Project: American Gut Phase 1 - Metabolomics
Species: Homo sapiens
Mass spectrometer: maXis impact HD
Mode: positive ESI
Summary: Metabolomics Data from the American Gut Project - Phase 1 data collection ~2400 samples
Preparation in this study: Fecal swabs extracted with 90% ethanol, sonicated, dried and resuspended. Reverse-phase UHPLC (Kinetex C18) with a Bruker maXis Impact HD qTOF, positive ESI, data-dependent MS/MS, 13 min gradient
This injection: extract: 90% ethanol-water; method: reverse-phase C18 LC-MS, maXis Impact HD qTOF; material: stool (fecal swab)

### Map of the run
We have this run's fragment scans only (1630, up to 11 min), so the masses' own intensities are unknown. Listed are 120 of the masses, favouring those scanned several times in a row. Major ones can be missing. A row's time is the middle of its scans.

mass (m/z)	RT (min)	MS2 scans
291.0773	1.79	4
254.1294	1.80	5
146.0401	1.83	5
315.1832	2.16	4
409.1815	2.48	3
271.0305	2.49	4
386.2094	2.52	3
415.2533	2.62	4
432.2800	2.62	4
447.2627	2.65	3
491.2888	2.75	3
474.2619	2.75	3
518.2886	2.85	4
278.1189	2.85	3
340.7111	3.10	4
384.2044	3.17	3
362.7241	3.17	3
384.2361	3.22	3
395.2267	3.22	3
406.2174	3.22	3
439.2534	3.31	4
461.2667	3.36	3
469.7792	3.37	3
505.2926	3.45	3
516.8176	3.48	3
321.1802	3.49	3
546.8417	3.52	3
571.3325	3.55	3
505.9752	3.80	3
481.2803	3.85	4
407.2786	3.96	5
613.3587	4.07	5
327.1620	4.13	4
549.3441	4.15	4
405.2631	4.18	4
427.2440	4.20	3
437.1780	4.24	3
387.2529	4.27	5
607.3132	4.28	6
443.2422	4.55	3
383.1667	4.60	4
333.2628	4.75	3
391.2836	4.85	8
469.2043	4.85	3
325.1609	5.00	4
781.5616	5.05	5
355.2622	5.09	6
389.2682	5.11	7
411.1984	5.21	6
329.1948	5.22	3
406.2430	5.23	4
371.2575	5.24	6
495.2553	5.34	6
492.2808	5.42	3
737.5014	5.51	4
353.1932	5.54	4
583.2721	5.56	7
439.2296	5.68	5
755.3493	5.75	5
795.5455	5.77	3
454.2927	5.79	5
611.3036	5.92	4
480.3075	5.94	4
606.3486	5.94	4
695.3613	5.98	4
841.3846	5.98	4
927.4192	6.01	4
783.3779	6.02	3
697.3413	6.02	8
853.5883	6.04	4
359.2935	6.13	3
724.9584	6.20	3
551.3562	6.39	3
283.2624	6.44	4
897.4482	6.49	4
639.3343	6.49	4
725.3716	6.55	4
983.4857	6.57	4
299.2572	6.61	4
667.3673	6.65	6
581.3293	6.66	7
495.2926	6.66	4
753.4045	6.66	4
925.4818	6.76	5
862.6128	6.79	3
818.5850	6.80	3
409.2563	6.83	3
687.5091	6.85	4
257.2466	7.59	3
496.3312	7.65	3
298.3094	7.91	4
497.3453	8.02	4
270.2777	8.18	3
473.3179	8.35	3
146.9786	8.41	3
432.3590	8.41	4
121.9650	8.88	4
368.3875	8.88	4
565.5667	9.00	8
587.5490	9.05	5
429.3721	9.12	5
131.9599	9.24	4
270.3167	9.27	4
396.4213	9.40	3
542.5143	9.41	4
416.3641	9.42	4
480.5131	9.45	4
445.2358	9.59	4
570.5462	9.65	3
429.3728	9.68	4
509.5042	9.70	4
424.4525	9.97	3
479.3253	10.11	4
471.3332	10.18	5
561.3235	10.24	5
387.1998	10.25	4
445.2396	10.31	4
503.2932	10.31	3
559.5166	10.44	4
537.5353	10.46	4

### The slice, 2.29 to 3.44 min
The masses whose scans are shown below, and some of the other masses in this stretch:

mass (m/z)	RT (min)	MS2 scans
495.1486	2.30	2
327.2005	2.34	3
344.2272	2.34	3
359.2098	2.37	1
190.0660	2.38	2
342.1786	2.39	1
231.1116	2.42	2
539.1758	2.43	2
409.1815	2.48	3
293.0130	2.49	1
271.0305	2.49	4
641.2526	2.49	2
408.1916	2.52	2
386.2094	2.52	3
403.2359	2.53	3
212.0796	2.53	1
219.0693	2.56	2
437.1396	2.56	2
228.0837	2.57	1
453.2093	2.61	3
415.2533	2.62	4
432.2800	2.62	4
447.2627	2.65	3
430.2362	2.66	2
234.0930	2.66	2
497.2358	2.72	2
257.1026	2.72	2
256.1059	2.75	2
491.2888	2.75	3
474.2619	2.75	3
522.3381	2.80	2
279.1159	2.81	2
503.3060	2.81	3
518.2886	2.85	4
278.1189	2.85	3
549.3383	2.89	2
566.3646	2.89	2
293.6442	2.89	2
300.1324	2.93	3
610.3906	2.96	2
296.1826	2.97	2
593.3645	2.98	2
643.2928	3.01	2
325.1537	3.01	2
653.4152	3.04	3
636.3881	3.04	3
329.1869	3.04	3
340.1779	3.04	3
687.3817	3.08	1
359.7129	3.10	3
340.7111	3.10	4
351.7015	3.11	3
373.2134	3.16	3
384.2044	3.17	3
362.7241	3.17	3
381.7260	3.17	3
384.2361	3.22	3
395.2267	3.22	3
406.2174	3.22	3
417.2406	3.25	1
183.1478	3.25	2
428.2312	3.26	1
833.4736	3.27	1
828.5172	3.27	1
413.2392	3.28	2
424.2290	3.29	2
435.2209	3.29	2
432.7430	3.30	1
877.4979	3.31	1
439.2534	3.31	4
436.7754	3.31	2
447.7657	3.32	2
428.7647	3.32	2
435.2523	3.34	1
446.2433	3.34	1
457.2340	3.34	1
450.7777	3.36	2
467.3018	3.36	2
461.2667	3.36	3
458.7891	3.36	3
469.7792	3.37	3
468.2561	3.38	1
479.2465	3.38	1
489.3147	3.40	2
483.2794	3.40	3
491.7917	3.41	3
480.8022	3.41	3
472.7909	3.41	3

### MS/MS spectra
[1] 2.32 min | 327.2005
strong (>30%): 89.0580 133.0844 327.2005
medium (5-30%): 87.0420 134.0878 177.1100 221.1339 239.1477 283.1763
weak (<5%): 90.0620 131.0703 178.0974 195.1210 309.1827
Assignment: Composition C14H31O8+; not identified further. This scan alone may not settle the call.

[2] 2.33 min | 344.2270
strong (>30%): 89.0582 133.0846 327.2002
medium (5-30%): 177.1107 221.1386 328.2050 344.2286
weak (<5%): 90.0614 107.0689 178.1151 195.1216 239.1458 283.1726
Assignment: Composition C14H34NO8+; not identified further. This scan alone may not settle the call.

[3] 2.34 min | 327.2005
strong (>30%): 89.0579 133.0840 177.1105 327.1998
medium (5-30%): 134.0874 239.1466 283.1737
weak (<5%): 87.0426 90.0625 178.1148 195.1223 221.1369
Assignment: Composition C14H31O8+; not identified further. This scan alone may not settle the call. Some main peaks are unassigned, so the spectrum may be mixed.

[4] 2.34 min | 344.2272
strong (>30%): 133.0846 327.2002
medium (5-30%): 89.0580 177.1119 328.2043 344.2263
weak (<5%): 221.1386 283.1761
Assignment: Likely heptaethylene glycol, OCCOCCOCCOCCOCCOCCOCCO (C14H30O8, [M+NH4]+). Class: Organooxygen compounds. This scan alone may not settle the call.
Chance of each structure for C14H30O8 [M+NH4]+:
  heptaethylene glycol, OCCOCCOCCOCCOCCOCCOCCO (0.89)
  something else (0.11)
Fragment ions:
  177.1119 C8H17O4+ (piece *CCOCCOCCOCCO)
  327.2002 C14H31O8+ (NH3 lost)
  344.2263 precursor

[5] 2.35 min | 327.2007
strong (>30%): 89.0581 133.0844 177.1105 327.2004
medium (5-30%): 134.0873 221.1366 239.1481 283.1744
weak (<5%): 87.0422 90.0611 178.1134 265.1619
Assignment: Comes out with scan 4, and together they fit one molecule, C14H30O8, as [M+NH4]+ there and [M+H]+ here. The ion is then C14H31O8+.

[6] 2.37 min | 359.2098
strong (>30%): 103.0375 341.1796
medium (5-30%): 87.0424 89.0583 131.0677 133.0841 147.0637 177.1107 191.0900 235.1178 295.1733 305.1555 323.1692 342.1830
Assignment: Reads as magnesium adduct ion (MgC17H35O4S+).

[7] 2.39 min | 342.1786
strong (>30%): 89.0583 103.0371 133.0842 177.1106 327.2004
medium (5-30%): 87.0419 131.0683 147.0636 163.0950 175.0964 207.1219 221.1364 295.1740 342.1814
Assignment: Reads as magnesium adduct ion (MgC18H28N3S+).

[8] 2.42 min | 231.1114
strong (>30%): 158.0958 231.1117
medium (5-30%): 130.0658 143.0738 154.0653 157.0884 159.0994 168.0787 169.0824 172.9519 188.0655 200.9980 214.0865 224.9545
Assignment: [M+H]+ of C13H14N2O2; best candidate, uncertain: Tetrahydroharman-3-carboxylic acid, CC1NC(C(=O)O)Cc2c1[nH]c1ccccc21. This scan alone may not settle the call.
Chance of each structure for C13H14N2O2 [M+H]+:
  Tetrahydroharman-3-carboxylic acid, CC1NC(C(=O)O)Cc2c1[nH]c1ccccc21 (0.69)
  something else (0.31)
Fragment ions:
  130.0658 C9H8N+
  154.0653 C11H8N+ (C2H7NO2 lost)
  157.0884 C11H11N+•
  158.0958 C11H12N+ (C2H3NO2 lost)
  214.0865 C13H12NO2+ (NH3 lost)
  231.1117 precursor

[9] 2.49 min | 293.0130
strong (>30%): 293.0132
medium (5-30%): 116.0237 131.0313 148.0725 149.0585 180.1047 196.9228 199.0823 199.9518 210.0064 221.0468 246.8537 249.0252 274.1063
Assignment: Best ion formula, uncertain: C9H10N4NaO2S2+. This scan alone may not settle the call.

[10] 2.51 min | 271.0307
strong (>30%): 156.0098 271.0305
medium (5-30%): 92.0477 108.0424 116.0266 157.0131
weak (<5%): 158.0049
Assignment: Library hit: sulfamethizole; C9H10N4O2S2; [M+H]+; Cc1nnc(NS(=O)(=O)c2ccc(N)cc2)s1. (Benzene and substituted derivatives).
Fragment ions:
  108.0424 C4H4N4+•
  116.0266 C3H6N3S+
  156.0098 C4H4N4OS+•
  271.0305 precursor

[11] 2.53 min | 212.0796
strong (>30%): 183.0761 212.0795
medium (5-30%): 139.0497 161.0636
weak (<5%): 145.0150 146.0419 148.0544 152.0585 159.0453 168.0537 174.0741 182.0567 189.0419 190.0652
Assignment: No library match. No confident formula. Neutral losses: C2H4O2 to 152.0585. Small ions: 139.0497 C6H7N2O2+.

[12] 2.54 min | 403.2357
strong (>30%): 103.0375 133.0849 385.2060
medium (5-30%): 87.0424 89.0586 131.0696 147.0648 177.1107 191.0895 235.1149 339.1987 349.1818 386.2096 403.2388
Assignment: Reads as magnesium adduct ion (MgC14H36N4O6Na+).

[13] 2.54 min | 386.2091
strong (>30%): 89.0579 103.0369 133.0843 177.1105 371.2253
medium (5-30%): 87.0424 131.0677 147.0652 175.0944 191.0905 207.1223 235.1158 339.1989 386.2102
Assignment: Reads as magnesium adduct ion (MgC13H34N2O9+).

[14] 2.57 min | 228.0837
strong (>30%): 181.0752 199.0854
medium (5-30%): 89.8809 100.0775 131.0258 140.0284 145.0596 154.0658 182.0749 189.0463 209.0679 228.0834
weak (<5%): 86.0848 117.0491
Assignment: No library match. No confident formula. Small ions: 154.0658 C11H8N+.

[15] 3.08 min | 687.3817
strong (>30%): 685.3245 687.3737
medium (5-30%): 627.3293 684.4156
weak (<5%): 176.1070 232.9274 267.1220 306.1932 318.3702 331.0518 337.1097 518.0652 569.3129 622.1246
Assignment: Best ion formula, uncertain: C29H60NaO16+. This ion alone may not settle the call.

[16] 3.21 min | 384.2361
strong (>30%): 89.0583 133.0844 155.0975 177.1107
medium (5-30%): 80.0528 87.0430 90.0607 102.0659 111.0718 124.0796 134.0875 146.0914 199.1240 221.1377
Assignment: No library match. No confident formula. Small ions: 146.0914 C5H12N3O2+, 87.0430 C4H7O2+.

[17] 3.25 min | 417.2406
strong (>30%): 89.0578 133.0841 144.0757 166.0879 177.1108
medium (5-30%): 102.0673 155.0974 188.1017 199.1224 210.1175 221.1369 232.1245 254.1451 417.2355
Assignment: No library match. No confident formula. Small ions: 144.0757 C5H10N3O2+.

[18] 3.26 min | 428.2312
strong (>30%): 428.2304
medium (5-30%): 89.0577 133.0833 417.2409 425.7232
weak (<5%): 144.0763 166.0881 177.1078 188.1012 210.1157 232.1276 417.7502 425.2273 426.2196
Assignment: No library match. No confident formula. Small ions: 144.0763 C5H10N3O2+.

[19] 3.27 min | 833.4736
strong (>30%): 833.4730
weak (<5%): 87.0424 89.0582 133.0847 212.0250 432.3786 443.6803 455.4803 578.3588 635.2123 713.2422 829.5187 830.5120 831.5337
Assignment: Best ion formula, uncertain: C36H74NaO19+. This ion alone may not settle the call.

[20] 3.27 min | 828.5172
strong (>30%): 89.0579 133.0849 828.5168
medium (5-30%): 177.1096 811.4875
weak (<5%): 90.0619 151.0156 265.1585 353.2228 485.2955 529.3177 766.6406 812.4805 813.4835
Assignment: Likely OCCOCCOCCOCCOCCOCCOCCOCCOCCOCCOCCOCCOCCOCCOCCOCCOCCOCCO (C36H74O19, [M+NH4]+).
Chance of each structure for C36H74O19 [M+NH4]+:
  OCCOCCOCCOCCOCCOCCOCCOCCOCCOCCOCCOCCOCCOCCOCCOCCOCCOCCO (0.71)
  something else (0.29)
Fragment ions:
  133.0849 C6H13O3+ (piece *CCOCCOCCO)
  265.1585 C19H21O+
  811.4875 C36H75O19+ (NH3 lost)
  812.4805 C35H74NO19+ (CH4 lost)
  828.5168 precursor

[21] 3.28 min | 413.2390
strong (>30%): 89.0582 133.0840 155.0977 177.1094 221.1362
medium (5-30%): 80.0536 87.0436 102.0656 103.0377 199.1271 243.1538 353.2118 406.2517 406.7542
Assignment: Reads as magnesium adduct ion (MgC15H39N3O6S+).

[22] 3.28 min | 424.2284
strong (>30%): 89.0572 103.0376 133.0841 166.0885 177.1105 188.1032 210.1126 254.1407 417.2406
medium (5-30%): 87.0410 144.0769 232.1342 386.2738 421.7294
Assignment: Reads as magnesium adduct ion (MgC16H37N4O5Cl+).

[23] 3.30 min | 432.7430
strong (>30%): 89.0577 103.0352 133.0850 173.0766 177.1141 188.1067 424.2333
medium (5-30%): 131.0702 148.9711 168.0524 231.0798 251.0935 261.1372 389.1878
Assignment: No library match. No confident formula. Small ions: 131.0702 C6H11O3+.

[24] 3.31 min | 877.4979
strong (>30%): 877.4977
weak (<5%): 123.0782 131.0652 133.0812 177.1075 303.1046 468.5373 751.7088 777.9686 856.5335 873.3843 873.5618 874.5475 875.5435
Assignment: Best ion formula, uncertain: C38H78NaO20+. This ion alone may not settle the call.

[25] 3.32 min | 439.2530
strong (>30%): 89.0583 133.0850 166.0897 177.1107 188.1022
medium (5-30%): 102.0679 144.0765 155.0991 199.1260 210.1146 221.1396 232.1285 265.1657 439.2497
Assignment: Best ion formula, uncertain: C20H39O10+. This ion alone may not settle the call.

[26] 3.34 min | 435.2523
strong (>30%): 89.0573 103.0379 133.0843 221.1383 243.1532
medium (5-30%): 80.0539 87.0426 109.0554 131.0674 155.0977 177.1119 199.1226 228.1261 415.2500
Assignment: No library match. No confident formula. Small ions: 103.0379 C4H7O3+.

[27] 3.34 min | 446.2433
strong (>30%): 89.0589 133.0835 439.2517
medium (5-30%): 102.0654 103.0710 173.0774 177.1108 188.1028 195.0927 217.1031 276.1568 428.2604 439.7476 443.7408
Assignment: Best ion formula, uncertain: C27H32N3O3+.

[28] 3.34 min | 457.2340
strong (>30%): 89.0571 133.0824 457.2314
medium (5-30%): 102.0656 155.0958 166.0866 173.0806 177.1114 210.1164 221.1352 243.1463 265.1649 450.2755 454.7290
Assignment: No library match. No confident formula. Small ions: 102.0656 C3H8N3O+.

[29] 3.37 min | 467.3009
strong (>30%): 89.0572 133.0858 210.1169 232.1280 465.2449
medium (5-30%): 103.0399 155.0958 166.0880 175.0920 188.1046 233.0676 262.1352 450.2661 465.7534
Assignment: Best ion formula, uncertain: C26H43O7+. This scan alone may not settle the call. Some main peaks are unassigned, so the spectrum may be mixed.

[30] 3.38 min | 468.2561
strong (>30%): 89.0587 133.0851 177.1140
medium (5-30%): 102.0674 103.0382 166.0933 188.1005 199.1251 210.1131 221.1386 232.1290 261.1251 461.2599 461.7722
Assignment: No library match. No confident formula. Small ions: 103.0382 C4H7O3+, 89.0587 C4H9O2+. Possible markers: 89.0587 (polyethylene glycol unit).

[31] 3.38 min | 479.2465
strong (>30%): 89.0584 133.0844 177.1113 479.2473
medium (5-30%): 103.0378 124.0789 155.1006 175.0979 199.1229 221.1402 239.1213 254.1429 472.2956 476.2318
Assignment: Composition C20H40NaO11+; not identified further. This ion alone may not settle the call.

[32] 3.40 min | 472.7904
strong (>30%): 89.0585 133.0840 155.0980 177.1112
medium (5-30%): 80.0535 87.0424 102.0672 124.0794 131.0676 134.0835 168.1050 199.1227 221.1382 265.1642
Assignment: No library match. No confident formula. Small ions: 89.0585 C4H9O2+. Possible markers: 89.0585 (polyethylene glycol unit).

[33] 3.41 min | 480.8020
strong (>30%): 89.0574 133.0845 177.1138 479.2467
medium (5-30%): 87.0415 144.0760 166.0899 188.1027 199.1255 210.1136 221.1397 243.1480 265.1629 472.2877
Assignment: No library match. No confident formula. Small ions: 144.0760 C5H10N3O2+.

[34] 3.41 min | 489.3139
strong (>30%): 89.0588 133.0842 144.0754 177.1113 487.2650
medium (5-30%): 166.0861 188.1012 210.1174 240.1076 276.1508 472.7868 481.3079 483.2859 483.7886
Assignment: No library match. No confident formula. Small ions: 89.0588 C4H9O2+. Possible markers: 89.0588 (polyethylene glycol unit).

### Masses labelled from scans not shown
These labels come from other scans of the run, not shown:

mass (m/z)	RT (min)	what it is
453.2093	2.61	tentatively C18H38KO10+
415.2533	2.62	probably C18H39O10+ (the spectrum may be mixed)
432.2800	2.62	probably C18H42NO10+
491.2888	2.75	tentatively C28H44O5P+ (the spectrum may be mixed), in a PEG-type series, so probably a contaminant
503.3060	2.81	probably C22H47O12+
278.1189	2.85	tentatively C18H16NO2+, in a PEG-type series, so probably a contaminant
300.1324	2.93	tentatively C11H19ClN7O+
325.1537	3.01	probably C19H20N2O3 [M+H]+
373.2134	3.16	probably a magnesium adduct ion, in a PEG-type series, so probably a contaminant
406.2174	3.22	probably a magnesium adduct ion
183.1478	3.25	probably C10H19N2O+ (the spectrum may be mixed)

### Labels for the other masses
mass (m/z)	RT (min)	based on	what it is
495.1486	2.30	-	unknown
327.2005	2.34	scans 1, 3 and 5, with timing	probably [M+H]+ of the molecule that gives 344.2272 (likely heptaethylene glycol), usually a lab contaminant
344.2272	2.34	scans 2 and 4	likely heptaethylene glycol, C14H30O8 [M+NH4]+, usually a lab contaminant
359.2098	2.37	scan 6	probably a magnesium adduct ion, in a PEG-type series, so probably a contaminant
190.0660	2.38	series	likely a PEG-type polymer or detergent, in a series 44.026 Da apart in neutral mass
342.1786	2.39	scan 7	probably a magnesium adduct ion
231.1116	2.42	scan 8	tentatively Tetrahydroharman-3-carboxylic acid, C13H14N2O2 [M+H]+
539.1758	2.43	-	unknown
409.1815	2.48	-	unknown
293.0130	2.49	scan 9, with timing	probably [M+Na]+ of the molecule that gives 271.0305 (putatively sulfamethizole), often an added standard
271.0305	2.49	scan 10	putatively sulfamethizole, C9H10N4O2S2 [M+H]+, often an added standard
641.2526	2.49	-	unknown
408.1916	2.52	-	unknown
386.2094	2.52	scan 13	probably a magnesium adduct ion
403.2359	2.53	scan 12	probably a magnesium adduct ion, in a PEG-type series, so probably a contaminant
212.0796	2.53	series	likely a PEG-type polymer or detergent, in a series 44.026 Da apart in neutral mass
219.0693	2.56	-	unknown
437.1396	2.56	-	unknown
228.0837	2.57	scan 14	unknown
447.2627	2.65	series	likely a PEG-type polymer or detergent, in a series 44.026 Da apart in neutral mass
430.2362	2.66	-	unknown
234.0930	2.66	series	likely a PEG-type polymer or detergent, in a series 44.026 Da apart in neutral mass
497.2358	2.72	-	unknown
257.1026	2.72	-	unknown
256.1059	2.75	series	likely a PEG-type polymer or detergent, in a series 44.026 Da apart in neutral mass
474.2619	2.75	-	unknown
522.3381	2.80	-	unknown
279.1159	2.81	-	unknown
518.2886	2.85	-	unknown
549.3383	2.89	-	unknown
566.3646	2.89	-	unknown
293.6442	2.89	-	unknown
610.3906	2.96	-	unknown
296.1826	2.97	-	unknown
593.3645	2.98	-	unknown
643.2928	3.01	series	likely a PEG-type polymer or detergent, in a series 44.026 Da apart in neutral mass
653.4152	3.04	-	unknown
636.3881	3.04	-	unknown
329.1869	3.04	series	likely a PEG-type polymer or detergent, in a series 44.026 Da apart in neutral mass
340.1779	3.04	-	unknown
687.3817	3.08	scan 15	tentatively C29H60NaO16+
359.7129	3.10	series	likely a PEG-type polymer or detergent, in a series 44.026 Da apart in neutral mass
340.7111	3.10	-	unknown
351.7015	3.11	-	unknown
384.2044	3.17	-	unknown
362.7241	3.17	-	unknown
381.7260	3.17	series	likely a PEG-type polymer or detergent, in a series 44.026 Da apart in neutral mass
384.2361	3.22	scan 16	unknown
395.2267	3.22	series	likely a PEG-type polymer or detergent, in a series 44.026 Da apart in neutral mass
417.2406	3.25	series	likely a PEG-type polymer or detergent, in a series 44.026 Da apart in neutral mass
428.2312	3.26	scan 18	unknown
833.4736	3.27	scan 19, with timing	probably [M+Na]+ of the molecule that gives 828.5172 (C36H74O19), usually a lab contaminant
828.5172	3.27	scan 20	likely OCCOCCOCCOCCOCCOCCOCCOCCOCCOCCOCCOCCOCCOCCOCCOCCOCCOCCO, C36H74O19 [M+NH4]+, usually a lab contaminant
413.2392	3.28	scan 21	probably a magnesium adduct ion
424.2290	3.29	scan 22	probably a magnesium adduct ion
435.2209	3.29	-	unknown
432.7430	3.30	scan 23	unknown
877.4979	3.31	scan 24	tentatively C38H78NaO20+
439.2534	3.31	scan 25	tentatively C20H39O10+, in a PEG-type series, so probably a contaminant
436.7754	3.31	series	likely a PEG-type polymer or detergent, in a series 44.026 Da apart in neutral mass
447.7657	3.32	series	likely a PEG-type polymer or detergent, in a series 44.026 Da apart in neutral mass
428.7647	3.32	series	likely a PEG-type polymer or detergent, in a series 44.026 Da apart in neutral mass
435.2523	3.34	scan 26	unknown
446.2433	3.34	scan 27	tentatively C27H32N3O3+
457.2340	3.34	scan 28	unknown
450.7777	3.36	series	likely a PEG-type polymer or detergent, in a series 44.026 Da apart in neutral mass
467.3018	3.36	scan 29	tentatively C26H43O7+ (the spectrum may be mixed)
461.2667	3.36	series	likely a PEG-type polymer or detergent, in a series 44.026 Da apart in neutral mass
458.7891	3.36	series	likely a PEG-type polymer or detergent, in a series 44.026 Da apart in neutral mass
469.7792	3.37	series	likely a PEG-type polymer or detergent, in a series 44.026 Da apart in neutral mass
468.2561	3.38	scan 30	unknown
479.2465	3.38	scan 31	probably C20H40NaO11+
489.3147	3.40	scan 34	unknown
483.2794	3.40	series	likely a PEG-type polymer or detergent, in a series 44.026 Da apart in neutral mass
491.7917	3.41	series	likely a PEG-type polymer or detergent, in a series 44.026 Da apart in neutral mass
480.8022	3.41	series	likely a PEG-type polymer or detergent, in a series 44.026 Da apart in neutral mass
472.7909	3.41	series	likely a PEG-type polymer or detergent, in a series 44.026 Da apart in neutral mass

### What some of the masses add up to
- At 2.34 min, 2 masses probably come from one molecule, likely heptaethylene glycol (C14H30O8), usually a lab contaminant: 344.2272 [M+NH4]+ and 327.2005 [M+H]+.
- At 2.49 min, 2 masses probably come from one molecule, putatively sulfamethizole (C9H10N4O2S2), often an added standard: 271.0305 [M+H]+ and 293.0130 [M+Na]+.
- At 3.27 min, 2 masses probably come from one molecule, likely OCCOCCOCCOCCOCCOCCOCCOCCOCCOCCOCCOCCOCCOCCOCCOCCOCCOCCO (C36H74O19), usually a lab contaminant: 828.5172 [M+NH4]+ and 833.4736 [M+Na]+.